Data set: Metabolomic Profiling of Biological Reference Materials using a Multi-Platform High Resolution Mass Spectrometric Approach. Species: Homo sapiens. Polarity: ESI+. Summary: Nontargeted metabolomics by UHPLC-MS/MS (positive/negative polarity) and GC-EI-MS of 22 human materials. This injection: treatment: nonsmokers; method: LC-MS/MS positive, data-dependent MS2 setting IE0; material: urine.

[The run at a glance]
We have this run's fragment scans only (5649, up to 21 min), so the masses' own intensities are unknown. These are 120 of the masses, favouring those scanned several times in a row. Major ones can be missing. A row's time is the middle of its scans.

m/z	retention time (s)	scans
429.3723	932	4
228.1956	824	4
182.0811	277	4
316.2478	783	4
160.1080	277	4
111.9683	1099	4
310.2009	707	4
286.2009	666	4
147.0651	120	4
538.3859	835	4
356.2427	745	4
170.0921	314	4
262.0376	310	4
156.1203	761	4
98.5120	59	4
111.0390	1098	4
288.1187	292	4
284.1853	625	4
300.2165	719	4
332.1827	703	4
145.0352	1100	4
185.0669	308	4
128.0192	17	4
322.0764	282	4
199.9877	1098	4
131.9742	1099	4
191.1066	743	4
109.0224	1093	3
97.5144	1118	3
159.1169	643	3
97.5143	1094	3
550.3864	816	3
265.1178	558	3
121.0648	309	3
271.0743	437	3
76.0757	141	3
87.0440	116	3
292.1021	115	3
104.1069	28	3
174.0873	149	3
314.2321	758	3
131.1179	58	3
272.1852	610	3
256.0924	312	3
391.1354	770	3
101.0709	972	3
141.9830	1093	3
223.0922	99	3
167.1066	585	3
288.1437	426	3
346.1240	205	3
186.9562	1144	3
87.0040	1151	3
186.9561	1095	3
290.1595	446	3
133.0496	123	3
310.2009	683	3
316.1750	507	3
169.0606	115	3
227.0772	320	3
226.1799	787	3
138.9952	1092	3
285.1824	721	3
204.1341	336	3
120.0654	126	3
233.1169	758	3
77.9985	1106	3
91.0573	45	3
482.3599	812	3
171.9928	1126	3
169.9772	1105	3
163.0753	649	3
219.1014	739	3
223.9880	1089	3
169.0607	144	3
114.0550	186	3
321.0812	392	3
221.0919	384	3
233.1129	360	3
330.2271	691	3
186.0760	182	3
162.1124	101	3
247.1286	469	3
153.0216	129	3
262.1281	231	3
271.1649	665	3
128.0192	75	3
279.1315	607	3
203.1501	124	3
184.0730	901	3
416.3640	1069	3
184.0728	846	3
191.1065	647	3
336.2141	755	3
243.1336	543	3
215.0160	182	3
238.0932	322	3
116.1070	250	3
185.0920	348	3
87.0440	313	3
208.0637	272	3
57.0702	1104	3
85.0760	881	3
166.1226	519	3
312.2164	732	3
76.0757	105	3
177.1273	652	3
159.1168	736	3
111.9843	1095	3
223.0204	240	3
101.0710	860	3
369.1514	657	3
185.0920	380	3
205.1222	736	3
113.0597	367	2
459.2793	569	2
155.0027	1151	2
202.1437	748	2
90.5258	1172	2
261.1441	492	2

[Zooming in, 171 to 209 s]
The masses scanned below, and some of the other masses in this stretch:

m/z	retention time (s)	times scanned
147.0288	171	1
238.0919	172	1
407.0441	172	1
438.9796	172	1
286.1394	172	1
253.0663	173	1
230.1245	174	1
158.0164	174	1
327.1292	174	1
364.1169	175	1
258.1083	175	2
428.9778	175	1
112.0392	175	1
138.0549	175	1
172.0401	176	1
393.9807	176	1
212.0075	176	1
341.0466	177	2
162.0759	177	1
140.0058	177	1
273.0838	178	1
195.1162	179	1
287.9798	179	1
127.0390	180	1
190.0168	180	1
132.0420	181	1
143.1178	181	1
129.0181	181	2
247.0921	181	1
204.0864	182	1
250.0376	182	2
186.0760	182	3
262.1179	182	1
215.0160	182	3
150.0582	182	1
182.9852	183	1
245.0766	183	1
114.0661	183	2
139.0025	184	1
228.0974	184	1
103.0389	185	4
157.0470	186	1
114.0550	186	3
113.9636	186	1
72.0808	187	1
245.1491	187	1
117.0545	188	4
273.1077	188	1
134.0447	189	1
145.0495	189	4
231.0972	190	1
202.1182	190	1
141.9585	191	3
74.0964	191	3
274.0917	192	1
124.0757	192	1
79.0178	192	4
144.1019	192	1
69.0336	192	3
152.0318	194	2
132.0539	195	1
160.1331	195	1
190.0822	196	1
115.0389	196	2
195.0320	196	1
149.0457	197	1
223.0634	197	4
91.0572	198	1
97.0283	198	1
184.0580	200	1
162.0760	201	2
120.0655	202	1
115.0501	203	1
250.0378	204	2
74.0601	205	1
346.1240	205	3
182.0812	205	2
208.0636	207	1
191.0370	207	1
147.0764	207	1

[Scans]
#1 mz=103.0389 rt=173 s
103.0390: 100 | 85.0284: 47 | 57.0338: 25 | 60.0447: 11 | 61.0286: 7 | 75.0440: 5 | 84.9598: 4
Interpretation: The ion is C4H7O3+. May be an in-source fragment.
Fragment ions:
103.0390: C4H7O3+ precursor
85.0284: C4H5O2+ (loss of H2O)
75.0440: C3H7O2+ (loss of CO)
61.0286: C2H5O2+ (loss of C2H2O)
57.0338: C3H5O+ (loss of CH2O2)

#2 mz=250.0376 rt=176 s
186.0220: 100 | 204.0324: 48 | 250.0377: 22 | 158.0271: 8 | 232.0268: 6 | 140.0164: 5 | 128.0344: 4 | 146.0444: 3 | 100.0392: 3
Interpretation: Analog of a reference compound (O=C(O)CCC(NC(CS)C(=O)O)C(=O)O); mass difference -2.0157, -H2. So [M+H]+ of C8H11NO6S. Suggests two fewer hydrogens (one more ring or double bond). The scaffold is a hypothesis.
Fragment ions:
250.0377: C8H12NO6S+ precursor
232.0268: C8H10NO5S+ (loss of H2O)
204.0324: C7H10NO4S+ (loss of CH2O2)
186.0220: C7H8NO3S+ (loss of CH2O2 + H2O)
158.0271: C6H8NO2S+ (loss of C2H4O4)
146.0444: C5H8NO4+
140.0164: C6H6NOS+
128.0344: C5H6NO3+
100.0392: C4H6NO2+

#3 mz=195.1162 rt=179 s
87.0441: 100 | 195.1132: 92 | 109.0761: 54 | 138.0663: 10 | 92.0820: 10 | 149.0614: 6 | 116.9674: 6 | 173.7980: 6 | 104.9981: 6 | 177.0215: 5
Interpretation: Ranked ion formulas (unconfirmed): C7H19N2O2S+ 0.25. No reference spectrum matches.

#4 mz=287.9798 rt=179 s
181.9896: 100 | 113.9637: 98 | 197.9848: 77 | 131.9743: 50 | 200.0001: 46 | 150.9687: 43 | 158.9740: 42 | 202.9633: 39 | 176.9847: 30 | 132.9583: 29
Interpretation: Likely inorganic or metal-containing ion.

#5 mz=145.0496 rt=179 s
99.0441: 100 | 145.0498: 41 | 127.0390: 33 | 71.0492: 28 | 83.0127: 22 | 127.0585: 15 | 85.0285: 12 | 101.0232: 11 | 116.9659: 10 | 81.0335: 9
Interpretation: The ion is C6H9O4+.
Fragment ions:
145.0498: C6H9O4+ precursor
127.0390: C6H7O3+ (loss of H2O)
101.0232: C4H5O3+ (loss of C2H4O)
99.0441: C5H7O2+ (loss of CH2O2)
85.0285: C4H5O2+ (loss of C2H4O2)
83.0127: C4H3O2+ (loss of C2H6O2)
81.0335: C5H5O+ (loss of CH2O2 + H2O)
71.0492: C4H7O+ (loss of C2H2O3)

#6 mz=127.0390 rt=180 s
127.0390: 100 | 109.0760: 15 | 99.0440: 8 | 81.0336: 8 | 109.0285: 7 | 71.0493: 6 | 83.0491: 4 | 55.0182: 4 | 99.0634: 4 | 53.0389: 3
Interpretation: The ion is C6H7O3+.
Fragment ions:
127.0390: C6H7O3+ precursor
109.0285: C6H5O2+ (loss of H2O)
99.0440: C5H7O2+ (loss of CO)
83.0491: C5H7O+ (loss of CO2)
81.0336: C5H5O+ (loss of CH2O2)
71.0493: C4H7O+ (loss of C2O2)
55.0182: C3H3O+ (loss of C3H4O2)
53.0389: C4H5+ (loss of C2H2O3)

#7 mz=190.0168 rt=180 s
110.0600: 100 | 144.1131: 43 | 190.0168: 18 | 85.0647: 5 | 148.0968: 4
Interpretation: Likely formula C6H7NO4S ([M+H]+, ion C6H8NO4S+).
Fragment ions:
190.0168: C6H8NO4S+ precursor
110.0600: C6H8NO+ (loss of SO3)

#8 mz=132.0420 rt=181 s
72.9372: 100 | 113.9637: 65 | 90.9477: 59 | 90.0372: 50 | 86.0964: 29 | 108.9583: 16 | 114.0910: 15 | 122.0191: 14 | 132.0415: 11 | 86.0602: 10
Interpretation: The ion is C6H7NNaO+. Another ion of the same compound would help confirm this. Some main peaks are unassigned, so the spectrum may be mixed.

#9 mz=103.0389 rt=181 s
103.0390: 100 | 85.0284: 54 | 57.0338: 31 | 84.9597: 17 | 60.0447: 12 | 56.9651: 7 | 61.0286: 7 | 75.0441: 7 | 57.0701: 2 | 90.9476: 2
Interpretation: The ion is C4H7O3+. May be an in-source fragment.
Fragment ions:
103.0390: C4H7O3+ precursor
85.0284: C4H5O2+ (loss of H2O)
75.0441: C3H7O2+ (loss of CO)
61.0286: C2H5O2+ (loss of C2H2O)
57.0338: C3H5O+ (loss of CH2O2)

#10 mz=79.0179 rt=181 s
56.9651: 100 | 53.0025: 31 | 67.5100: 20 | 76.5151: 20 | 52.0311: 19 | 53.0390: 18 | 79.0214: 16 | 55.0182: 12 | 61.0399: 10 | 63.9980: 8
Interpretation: The ion is C5H3O+. Another ion of the same compound would help confirm this. Some main peaks are unassigned, so the spectrum may be mixed.

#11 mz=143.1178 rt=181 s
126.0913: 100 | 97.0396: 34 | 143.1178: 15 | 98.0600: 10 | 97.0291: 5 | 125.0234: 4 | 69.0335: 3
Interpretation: Likely formula C7H14N2O ([M+H]+, ion C7H15N2O+).
Fragment ions:
143.1178: C7H15N2O+ precursor
126.0913: C7H12NO+ (loss of NH3)
98.0600: C5H8NO+ (loss of C2H7N)

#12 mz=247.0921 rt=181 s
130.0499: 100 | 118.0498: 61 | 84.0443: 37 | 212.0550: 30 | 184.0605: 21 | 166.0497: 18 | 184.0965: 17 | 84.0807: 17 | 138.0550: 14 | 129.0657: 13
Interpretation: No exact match. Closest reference: .gamma.-Glutamyl-L-glutamic Acid, NC(CCC(=O)NC(CCC(=O)O)C(=O)O)C(=O)O ([M+H]+ 277.1030), shifted by -30.0106 (-CH2O). Formula C9H14N2O6, [M+H]+. Treat the relationship as a lead only.
Fragment ions:
212.0550: C9H10NO5+ (loss of H2O + NH3)
184.0605: C8H10NO4+ (loss of CH5NO2)
166.0497: C8H8NO3+
138.0550: C7H8NO2+
130.0499: C5H8NO3+
118.0498: C4H8NO3+
84.0807: C5H10N+
84.0443: C4H6NO+

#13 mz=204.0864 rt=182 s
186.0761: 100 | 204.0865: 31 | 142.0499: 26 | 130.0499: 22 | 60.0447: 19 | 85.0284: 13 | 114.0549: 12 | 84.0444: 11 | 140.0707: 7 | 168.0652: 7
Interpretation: The ion is C8H14NO5+.
Fragment ions:
204.0865: C8H14NO5+ precursor
186.0761: C8H12NO4+ (loss of H2O)
168.0652: C8H10NO3+ (loss of 2 H2O)
142.0499: C6H8NO3+ (loss of C2H6O2)
140.0707: C7H10NO2+ (loss of CH2O2 + H2O)
130.0499: C5H8NO3+ (loss of C3H6O2)
114.0549: C5H8NO2+ (loss of C3H6O3)
85.0284: C4H5O2+
84.0444: C4H6NO+
60.0447: C2H6NO+

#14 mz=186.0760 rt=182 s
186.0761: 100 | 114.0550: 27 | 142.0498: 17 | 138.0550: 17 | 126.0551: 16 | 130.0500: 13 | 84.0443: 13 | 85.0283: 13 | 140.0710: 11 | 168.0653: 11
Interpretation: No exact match. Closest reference: N-acetylglucosamine, CC(=O)NC1C(O)OC(CO)C(O)C1O ([M+H-H2O]+ 204.0866), shifted by -18.0106 (-H2O). Ion formula C8H12NO4+. Treat the relationship as a lead only.
Fragment ions:
186.0761: C8H12NO4+ precursor
168.0653: C8H10NO3+ (loss of H2O)
142.0498: C6H8NO3+ (loss of C2H4O)
140.0710: C7H10NO2+ (loss of CH2O2)
138.0550: C7H8NO2+ (loss of CH4O2)
130.0500: C5H8NO3+ (loss of C3H4O)
126.0551: C6H8NO2+ (loss of C2H4O2)
114.0550: C5H8NO2+ (loss of C3H4O2)
85.0283: C4H5O2+
84.0443: C4H6NO+

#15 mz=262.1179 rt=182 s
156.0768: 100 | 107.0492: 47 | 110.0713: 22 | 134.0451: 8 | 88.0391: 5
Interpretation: Likely formula C13H15N3O3 ([M+H]+, ion C13H16N3O3+). Likely class: Carboxylic acids and derivatives.
Fragment ions:
156.0768: C6H10N3O2+
110.0713: C5H8N3+
107.0492: C7H7O+
88.0391: C3H6NO2+

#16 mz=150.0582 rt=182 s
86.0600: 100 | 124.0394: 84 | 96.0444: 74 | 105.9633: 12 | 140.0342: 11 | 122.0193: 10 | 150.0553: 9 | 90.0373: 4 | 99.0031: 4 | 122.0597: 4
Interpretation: Likely formula C5H11NO2S ([M+H]+, ion C5H12NO2S+). This scan alone may not settle the call.
Fragment ions:
96.0444: C5H6NO+
90.0373: C3H8NS+ (loss of C2H4O2)
86.0600: C4H8NO+ (loss of CH4OS)

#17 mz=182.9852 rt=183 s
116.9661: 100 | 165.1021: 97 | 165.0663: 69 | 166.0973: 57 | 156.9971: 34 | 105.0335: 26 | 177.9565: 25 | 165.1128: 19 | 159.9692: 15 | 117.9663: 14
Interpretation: Formula: undetermined. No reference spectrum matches.

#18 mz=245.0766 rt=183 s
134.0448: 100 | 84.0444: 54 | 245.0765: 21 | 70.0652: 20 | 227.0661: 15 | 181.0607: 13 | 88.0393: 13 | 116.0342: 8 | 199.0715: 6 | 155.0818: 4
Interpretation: Likely formula C9H12N2O6 ([M+H]+, ion C9H13N2O6+).
Fragment ions:
245.0765: C9H13N2O6+ precursor
227.0661: C9H11N2O5+ (loss of H2O)
199.0715: C8H11N2O4+ (loss of CH2O2)
181.0607: C8H9N2O3+ (loss of CH2O2 + H2O)
134.0448: C4H8NO4+
116.0342: C4H6NO3+
88.0393: C3H6NO2+
84.0444: C4H6NO+
70.0652: C4H8N+
Structure candidates, most likely first:
PyroGlu-Asp, O=C(O)CC(NC(=O)C1CCC(=O)N1)C(=O)O as [M+H]+: 0.50
NC(CCC(=O)O)C(=O)NC(CC(=O)O)C(=O)O as [M+H-H2O]+: 0.04
none of these: 0.46

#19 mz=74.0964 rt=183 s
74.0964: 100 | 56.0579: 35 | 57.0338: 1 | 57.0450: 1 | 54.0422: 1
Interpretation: The ion is C4H12N+.

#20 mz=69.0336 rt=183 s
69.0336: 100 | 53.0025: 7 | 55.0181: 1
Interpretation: Best ion formula, uncertain: C4H5O+.
Fragment ions:
69.0336: C4H5O+ precursor
55.0181: C3H3O+ (loss of CH2)
53.0025: C3HO+ (loss of CH4)
Structure candidates, most likely first:
Crotonic acid, CC=CC(=O)O as [M+H-H2O]+: 0.12
Methacrylic acid, C=C(C)C(=O)O as [M+H-H2O]+: 0.07
Cyclopropane carboxylic acid, O=C(O)C1CC1 as [M+H-H2O]+: 0.03
cyclobutadienol, OC1=CC=C1 as [M+H]+: 0.03
none of these: 0.75

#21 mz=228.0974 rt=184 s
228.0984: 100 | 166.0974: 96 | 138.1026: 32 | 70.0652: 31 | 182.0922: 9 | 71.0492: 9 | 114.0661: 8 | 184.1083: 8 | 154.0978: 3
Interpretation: Likely formula C9H13N3O4 ([M+H]+, ion C9H14N3O4+).
Fragment ions:
228.0984: C9H14N3O4+ precursor
184.1083: C8H14N3O2+ (loss of CO2)
182.0922: C8H12N3O2+ (loss of CH2O2)
166.0974: C8H12N3O+ (loss of CH2O3)
138.1026: C7H12N3+ (loss of C2H2O4)
114.0661: C4H8N3O+
71.0492: C4H7O+
70.0652: C4H8N+

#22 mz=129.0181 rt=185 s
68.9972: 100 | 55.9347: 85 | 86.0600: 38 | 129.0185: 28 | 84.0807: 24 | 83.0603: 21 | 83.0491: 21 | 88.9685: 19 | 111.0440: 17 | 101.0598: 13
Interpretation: Mass differences fit C2H4O2 to 68.9972. Formula: undetermined. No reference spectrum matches.

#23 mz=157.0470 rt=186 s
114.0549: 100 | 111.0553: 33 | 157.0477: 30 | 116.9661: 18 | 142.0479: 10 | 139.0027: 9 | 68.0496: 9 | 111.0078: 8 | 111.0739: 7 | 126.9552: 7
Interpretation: Best ion formula, uncertain: C5H10NaO4+. Another ion of the same compound would help confirm this.

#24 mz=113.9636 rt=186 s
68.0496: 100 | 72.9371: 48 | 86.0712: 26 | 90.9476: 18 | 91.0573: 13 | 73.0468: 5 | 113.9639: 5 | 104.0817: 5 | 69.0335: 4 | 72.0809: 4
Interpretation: Probably not a sample metabolite as such: iron adduct ion, FeC2H4NO+. This scan alone may not settle the call.

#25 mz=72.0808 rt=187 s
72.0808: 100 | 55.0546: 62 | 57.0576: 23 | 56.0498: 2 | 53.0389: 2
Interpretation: Likely formula C4H9N ([M+H]+, ion C4H10N+).
Fragment ions:
72.0808: C4H10N+ precursor
55.0546: C4H7+ (loss of NH3)
Structure candidates, most likely first:
Pyrrolidine, C1CCNC1 as [M+H]+: 0.38
1-amino-2-methylpropan-2-ol, CC(C)(O)CN as [M+H-H2O]+: 0.05
none of these: 0.57

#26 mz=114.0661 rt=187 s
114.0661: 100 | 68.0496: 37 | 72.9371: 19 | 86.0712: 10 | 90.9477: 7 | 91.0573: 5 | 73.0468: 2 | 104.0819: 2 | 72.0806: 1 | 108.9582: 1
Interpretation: Best ion formula, uncertain: C4H8N3O+.

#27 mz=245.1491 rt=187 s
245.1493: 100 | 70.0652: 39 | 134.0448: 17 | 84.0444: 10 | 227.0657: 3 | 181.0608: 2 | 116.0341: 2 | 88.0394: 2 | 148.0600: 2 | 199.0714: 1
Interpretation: Best ion formula, uncertain: C11H21N2O4+.
Fragment ions:
245.1493: C11H21N2O4+ precursor
148.0600: C5H10NO4+ (loss of C6H11N)
134.0448: C4H8NO4+
116.0341: C4H6NO3+
88.0394: C3H6NO2+
84.0444: C4H6NO+
70.0652: C4H8N+

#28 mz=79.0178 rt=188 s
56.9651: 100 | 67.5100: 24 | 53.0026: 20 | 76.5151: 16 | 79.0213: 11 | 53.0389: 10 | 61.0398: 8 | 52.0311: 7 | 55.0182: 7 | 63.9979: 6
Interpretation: The ion is C5H3O+. May be an in-source fragment. Some main peaks are unassigned, so the spectrum may be mixed.

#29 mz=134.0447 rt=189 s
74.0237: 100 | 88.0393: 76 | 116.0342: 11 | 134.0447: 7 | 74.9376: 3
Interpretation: The ion is C4H8NO4+. Likely class: Carboxylic acids and derivatives.
Fragment ions:
134.0447: C4H8NO4+ precursor
116.0342: C4H6NO3+ (loss of H2O)
88.0393: C3H6NO2+ (loss of CH2O2)
74.0237: C2H4NO2+ (loss of C2H4O2)

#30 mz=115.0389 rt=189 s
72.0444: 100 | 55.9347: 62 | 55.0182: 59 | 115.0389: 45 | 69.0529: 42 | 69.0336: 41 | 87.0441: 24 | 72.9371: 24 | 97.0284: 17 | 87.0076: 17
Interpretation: Mass differences fit H2O to 97.0284, CO to 87.0441, CH2O2 to 69.0336, C2H4O2 to 55.0182. By mass alone: 97.0284 C5H5O2+, 87.0441 C4H7O2+, 87.0076 C3H3O3+, 69.0336 C4H5O+, 55.0182 C3H3O+. Formula: undetermined. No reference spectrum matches.

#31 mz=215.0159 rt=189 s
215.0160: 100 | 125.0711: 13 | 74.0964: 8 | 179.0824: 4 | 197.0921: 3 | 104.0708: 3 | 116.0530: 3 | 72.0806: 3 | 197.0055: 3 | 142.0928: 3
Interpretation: Mass differences fit H2O to 197.0055. Formula: undetermined. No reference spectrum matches.

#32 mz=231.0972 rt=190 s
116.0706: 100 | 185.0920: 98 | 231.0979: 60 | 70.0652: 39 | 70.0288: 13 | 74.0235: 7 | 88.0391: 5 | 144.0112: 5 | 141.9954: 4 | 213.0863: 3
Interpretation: Likely formula C9H14N2O5 ([M+H]+, ion C9H15N2O5+). Likely class: Carboxylic acids and derivatives.
Fragment ions:
231.0979: C9H15N2O5+ precursor
185.0920: C8H13N2O3+ (loss of CH2O2)
116.0706: C5H10NO2+
88.0391: C3H6NO2+
74.0235: C2H4NO2+
70.0652: C4H8N+
70.0288: C3H4NO+
Structure candidates for C9H14N2O5 [M+H]+, most likely first:
Aspartyl-proline, NC(CC(=O)O)C(=O)N1CCCC1C(=O)O: 0.16
NC(CC(=O)N1CCCC1C(=O)O)C(=O)O (in silico): 0.11
none of these: 0.73

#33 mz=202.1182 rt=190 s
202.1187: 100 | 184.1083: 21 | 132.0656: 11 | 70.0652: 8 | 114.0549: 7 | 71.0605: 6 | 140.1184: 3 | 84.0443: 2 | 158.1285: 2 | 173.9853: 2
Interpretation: Likely formula C8H15N3O3 ([M+H]+, ion C8H16N3O3+).
Fragment ions:
202.1187: C8H16N3O3+ precursor
184.1083: C8H14N3O2+ (loss of H2O)
158.1285: C7H16N3O+ (loss of CO2)
140.1184: C7H14N3+ (loss of CH2O3)
132.0656: C5H10NO3+ (loss of C3H6N2)
114.0549: C5H8NO2+ (loss of C3H8N2O)
84.0443: C4H6NO+
71.0605: C3H7N2+
70.0652: C4H8N+
Structure candidates for C8H15N3O3 [M+H]+, most likely first:
2-Oxo-5-(3,3-dimethylguanidine-1-yl)pentanoic acid, CN(C)C(N)=NCCCC(=O)C(=O)O: 0.21
5-(3,3'-dimethylguanidino)-2-oxopentanoate, CN=C(NC)NCCCC(=O)C(=O)O: 0.09
none of these: 0.70

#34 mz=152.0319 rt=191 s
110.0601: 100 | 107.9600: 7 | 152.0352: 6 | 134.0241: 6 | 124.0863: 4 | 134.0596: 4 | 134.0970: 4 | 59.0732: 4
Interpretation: The ion is C5H7NNaO3+. Another ion of the same compound would help confirm this.

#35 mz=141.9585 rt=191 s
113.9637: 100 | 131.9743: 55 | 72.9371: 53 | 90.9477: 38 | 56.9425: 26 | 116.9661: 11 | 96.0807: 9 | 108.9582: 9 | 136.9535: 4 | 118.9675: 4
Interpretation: Likely inorganic or metal-containing ion.

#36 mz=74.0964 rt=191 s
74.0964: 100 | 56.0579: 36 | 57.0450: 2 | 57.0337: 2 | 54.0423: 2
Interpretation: The ion is C4H12N+.

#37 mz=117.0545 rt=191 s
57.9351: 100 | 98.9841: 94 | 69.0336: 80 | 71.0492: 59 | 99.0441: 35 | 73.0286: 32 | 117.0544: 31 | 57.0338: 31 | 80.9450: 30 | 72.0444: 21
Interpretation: Likely formula C5H8O3 ([M+H]+, ion C5H9O3+).

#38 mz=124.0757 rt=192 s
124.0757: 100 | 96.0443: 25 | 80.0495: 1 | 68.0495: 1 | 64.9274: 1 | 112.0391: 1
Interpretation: The ion is C7H10NO+.
Fragment ions:
124.0757: C7H10NO+ precursor
96.0443: C5H6NO+ (loss of C2H4)
80.0495: C5H6N+ (loss of C2H4O)
68.0495: C4H6N+ (loss of C3H4O)

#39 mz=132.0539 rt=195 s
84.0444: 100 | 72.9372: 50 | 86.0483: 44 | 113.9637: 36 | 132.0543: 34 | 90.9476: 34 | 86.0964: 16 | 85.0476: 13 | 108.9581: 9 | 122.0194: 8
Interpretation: Mass differences fit CH2O2 to 86.0483. By mass alone: 84.0444 C4H6NO+. Commonly read as 84.0444 (glutamate or glutamine fragment), though other structures fit. Formula: undetermined. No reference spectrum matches.

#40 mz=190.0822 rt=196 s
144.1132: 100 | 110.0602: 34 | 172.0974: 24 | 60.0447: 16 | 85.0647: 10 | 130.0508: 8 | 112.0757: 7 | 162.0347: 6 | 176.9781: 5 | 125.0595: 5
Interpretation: By mass alone: 125.0595 C7H9O2+, 112.0757 C6H10NO+, 110.0602 C6H8NO+, 85.0647 C5H9O+, 60.0447 C2H6NO+. Formula: undetermined. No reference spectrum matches.

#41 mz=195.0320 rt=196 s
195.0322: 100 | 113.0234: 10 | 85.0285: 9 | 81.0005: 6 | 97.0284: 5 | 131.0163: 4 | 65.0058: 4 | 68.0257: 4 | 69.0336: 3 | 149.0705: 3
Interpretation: Best ion formula, uncertain: C6H11O5S+.
Fragment ions:
195.0322: C6H11O5S+ precursor
131.0163: C5H7O2S+ (loss of CH2O2 + H2O)
113.0234: C5H5O3+
97.0284: C5H5O2+
85.0285: C4H5O2+
81.0005: CH5O2S+
69.0336: C4H5O+
65.0058: CH5OS+

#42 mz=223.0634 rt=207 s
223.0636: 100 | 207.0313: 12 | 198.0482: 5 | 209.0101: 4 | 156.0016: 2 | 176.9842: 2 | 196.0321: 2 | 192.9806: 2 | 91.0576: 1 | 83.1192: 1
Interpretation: Likely siloxane background ion.

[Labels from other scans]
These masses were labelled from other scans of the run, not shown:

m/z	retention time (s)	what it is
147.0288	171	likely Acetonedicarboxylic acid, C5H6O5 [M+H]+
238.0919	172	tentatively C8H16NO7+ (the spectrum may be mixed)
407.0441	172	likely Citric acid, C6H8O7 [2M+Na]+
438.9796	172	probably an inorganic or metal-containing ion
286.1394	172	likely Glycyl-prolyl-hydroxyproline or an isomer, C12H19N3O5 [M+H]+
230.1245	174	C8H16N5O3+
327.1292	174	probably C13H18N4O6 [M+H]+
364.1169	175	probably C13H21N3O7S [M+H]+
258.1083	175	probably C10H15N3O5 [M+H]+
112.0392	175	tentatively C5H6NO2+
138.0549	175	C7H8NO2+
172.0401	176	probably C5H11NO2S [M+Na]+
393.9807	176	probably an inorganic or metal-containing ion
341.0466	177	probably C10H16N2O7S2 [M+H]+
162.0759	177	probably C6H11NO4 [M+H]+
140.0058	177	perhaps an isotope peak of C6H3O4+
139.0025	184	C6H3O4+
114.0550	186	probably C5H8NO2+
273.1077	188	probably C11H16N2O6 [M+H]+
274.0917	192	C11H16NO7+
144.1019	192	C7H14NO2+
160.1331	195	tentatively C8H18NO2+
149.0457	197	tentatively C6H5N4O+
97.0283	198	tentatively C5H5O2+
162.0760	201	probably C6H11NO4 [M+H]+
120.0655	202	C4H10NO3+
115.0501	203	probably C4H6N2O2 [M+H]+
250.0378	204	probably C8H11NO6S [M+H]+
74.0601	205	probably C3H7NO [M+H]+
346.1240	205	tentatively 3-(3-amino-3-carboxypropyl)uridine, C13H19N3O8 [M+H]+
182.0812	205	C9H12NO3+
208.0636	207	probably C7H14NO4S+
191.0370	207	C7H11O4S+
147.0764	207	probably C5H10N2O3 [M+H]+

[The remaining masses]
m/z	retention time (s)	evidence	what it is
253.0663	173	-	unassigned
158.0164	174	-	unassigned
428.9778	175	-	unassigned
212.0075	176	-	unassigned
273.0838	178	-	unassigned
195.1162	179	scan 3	unassigned
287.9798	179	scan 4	probably an inorganic or metal-containing ion
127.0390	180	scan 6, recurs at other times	C6H7O3+ (perhaps background, or a peak's tail)
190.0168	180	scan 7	probably C6H7NO4S [M+H]+
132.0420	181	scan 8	probably C6H7NNaO+ (the spectrum may be mixed)
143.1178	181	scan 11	probably C7H14N2O [M+H]+
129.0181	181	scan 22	unassigned
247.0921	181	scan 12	probably C9H14N2O6 [M+H]+
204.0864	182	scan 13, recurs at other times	C8H14NO5+ (perhaps background, or a peak's tail)
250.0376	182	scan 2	probably C8H11NO6S [M+H]+
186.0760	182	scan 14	C8H12NO4+
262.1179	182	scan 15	probably C13H15N3O3 [M+H]+
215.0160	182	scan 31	unassigned
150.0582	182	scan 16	probably C5H11NO2S [M+H]+
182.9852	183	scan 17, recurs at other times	unassigned (perhaps background, or a peak's tail)
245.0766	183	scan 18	probably C9H12N2O6 [M+H]+
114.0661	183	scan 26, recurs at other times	tentatively C4H8N3O+ (perhaps background, or a peak's tail)
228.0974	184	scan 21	probably C9H13N3O4 [M+H]+
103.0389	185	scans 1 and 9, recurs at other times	C4H7O3+ (perhaps background, or a peak's tail)
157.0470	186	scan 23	tentatively C5H10NaO4+
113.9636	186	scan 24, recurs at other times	probably an iron adduct ion (perhaps background, or a peak's tail)
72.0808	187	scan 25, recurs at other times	probably C4H9N [M+H]+ (perhaps background, or a peak's tail)
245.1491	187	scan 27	tentatively C11H21N2O4+
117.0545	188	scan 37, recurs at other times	probably C5H8O3 [M+H]+ (perhaps background, or a peak's tail)
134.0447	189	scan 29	C4H8NO4+
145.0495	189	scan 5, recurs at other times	C6H9O4+ (perhaps background, or a peak's tail)
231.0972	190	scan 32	probably C9H14N2O5 [M+H]+
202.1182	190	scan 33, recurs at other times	probably C8H15N3O3 [M+H]+ (perhaps background, or a peak's tail)
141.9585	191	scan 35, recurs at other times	probably an inorganic or metal-containing ion (perhaps background, or a peak's tail)
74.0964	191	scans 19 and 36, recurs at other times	probably C4H12N+ (perhaps background, or a peak's tail)
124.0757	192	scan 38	C7H10NO+
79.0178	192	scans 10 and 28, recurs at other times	probably C5H3O+ (the spectrum may be mixed) (perhaps background, or a peak's tail)
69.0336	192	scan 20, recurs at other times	tentatively C4H5O+ (perhaps background, or a peak's tail)
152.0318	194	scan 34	probably C5H7NNaO3+
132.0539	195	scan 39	unassigned
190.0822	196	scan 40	unassigned
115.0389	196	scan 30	unassigned
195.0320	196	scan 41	tentatively C6H11O5S+
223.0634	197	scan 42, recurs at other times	probably a siloxane background ion (perhaps background, or a peak's tail)
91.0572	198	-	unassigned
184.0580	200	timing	probably [M+Na]+ of the molecule that gives 162.0760 (C6H11NO4)

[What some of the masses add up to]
- At 201 s, 2 masses probably come from one molecule, C6H11NO4: 162.0760 [M+H]+ and 184.0580 [M+Na]+.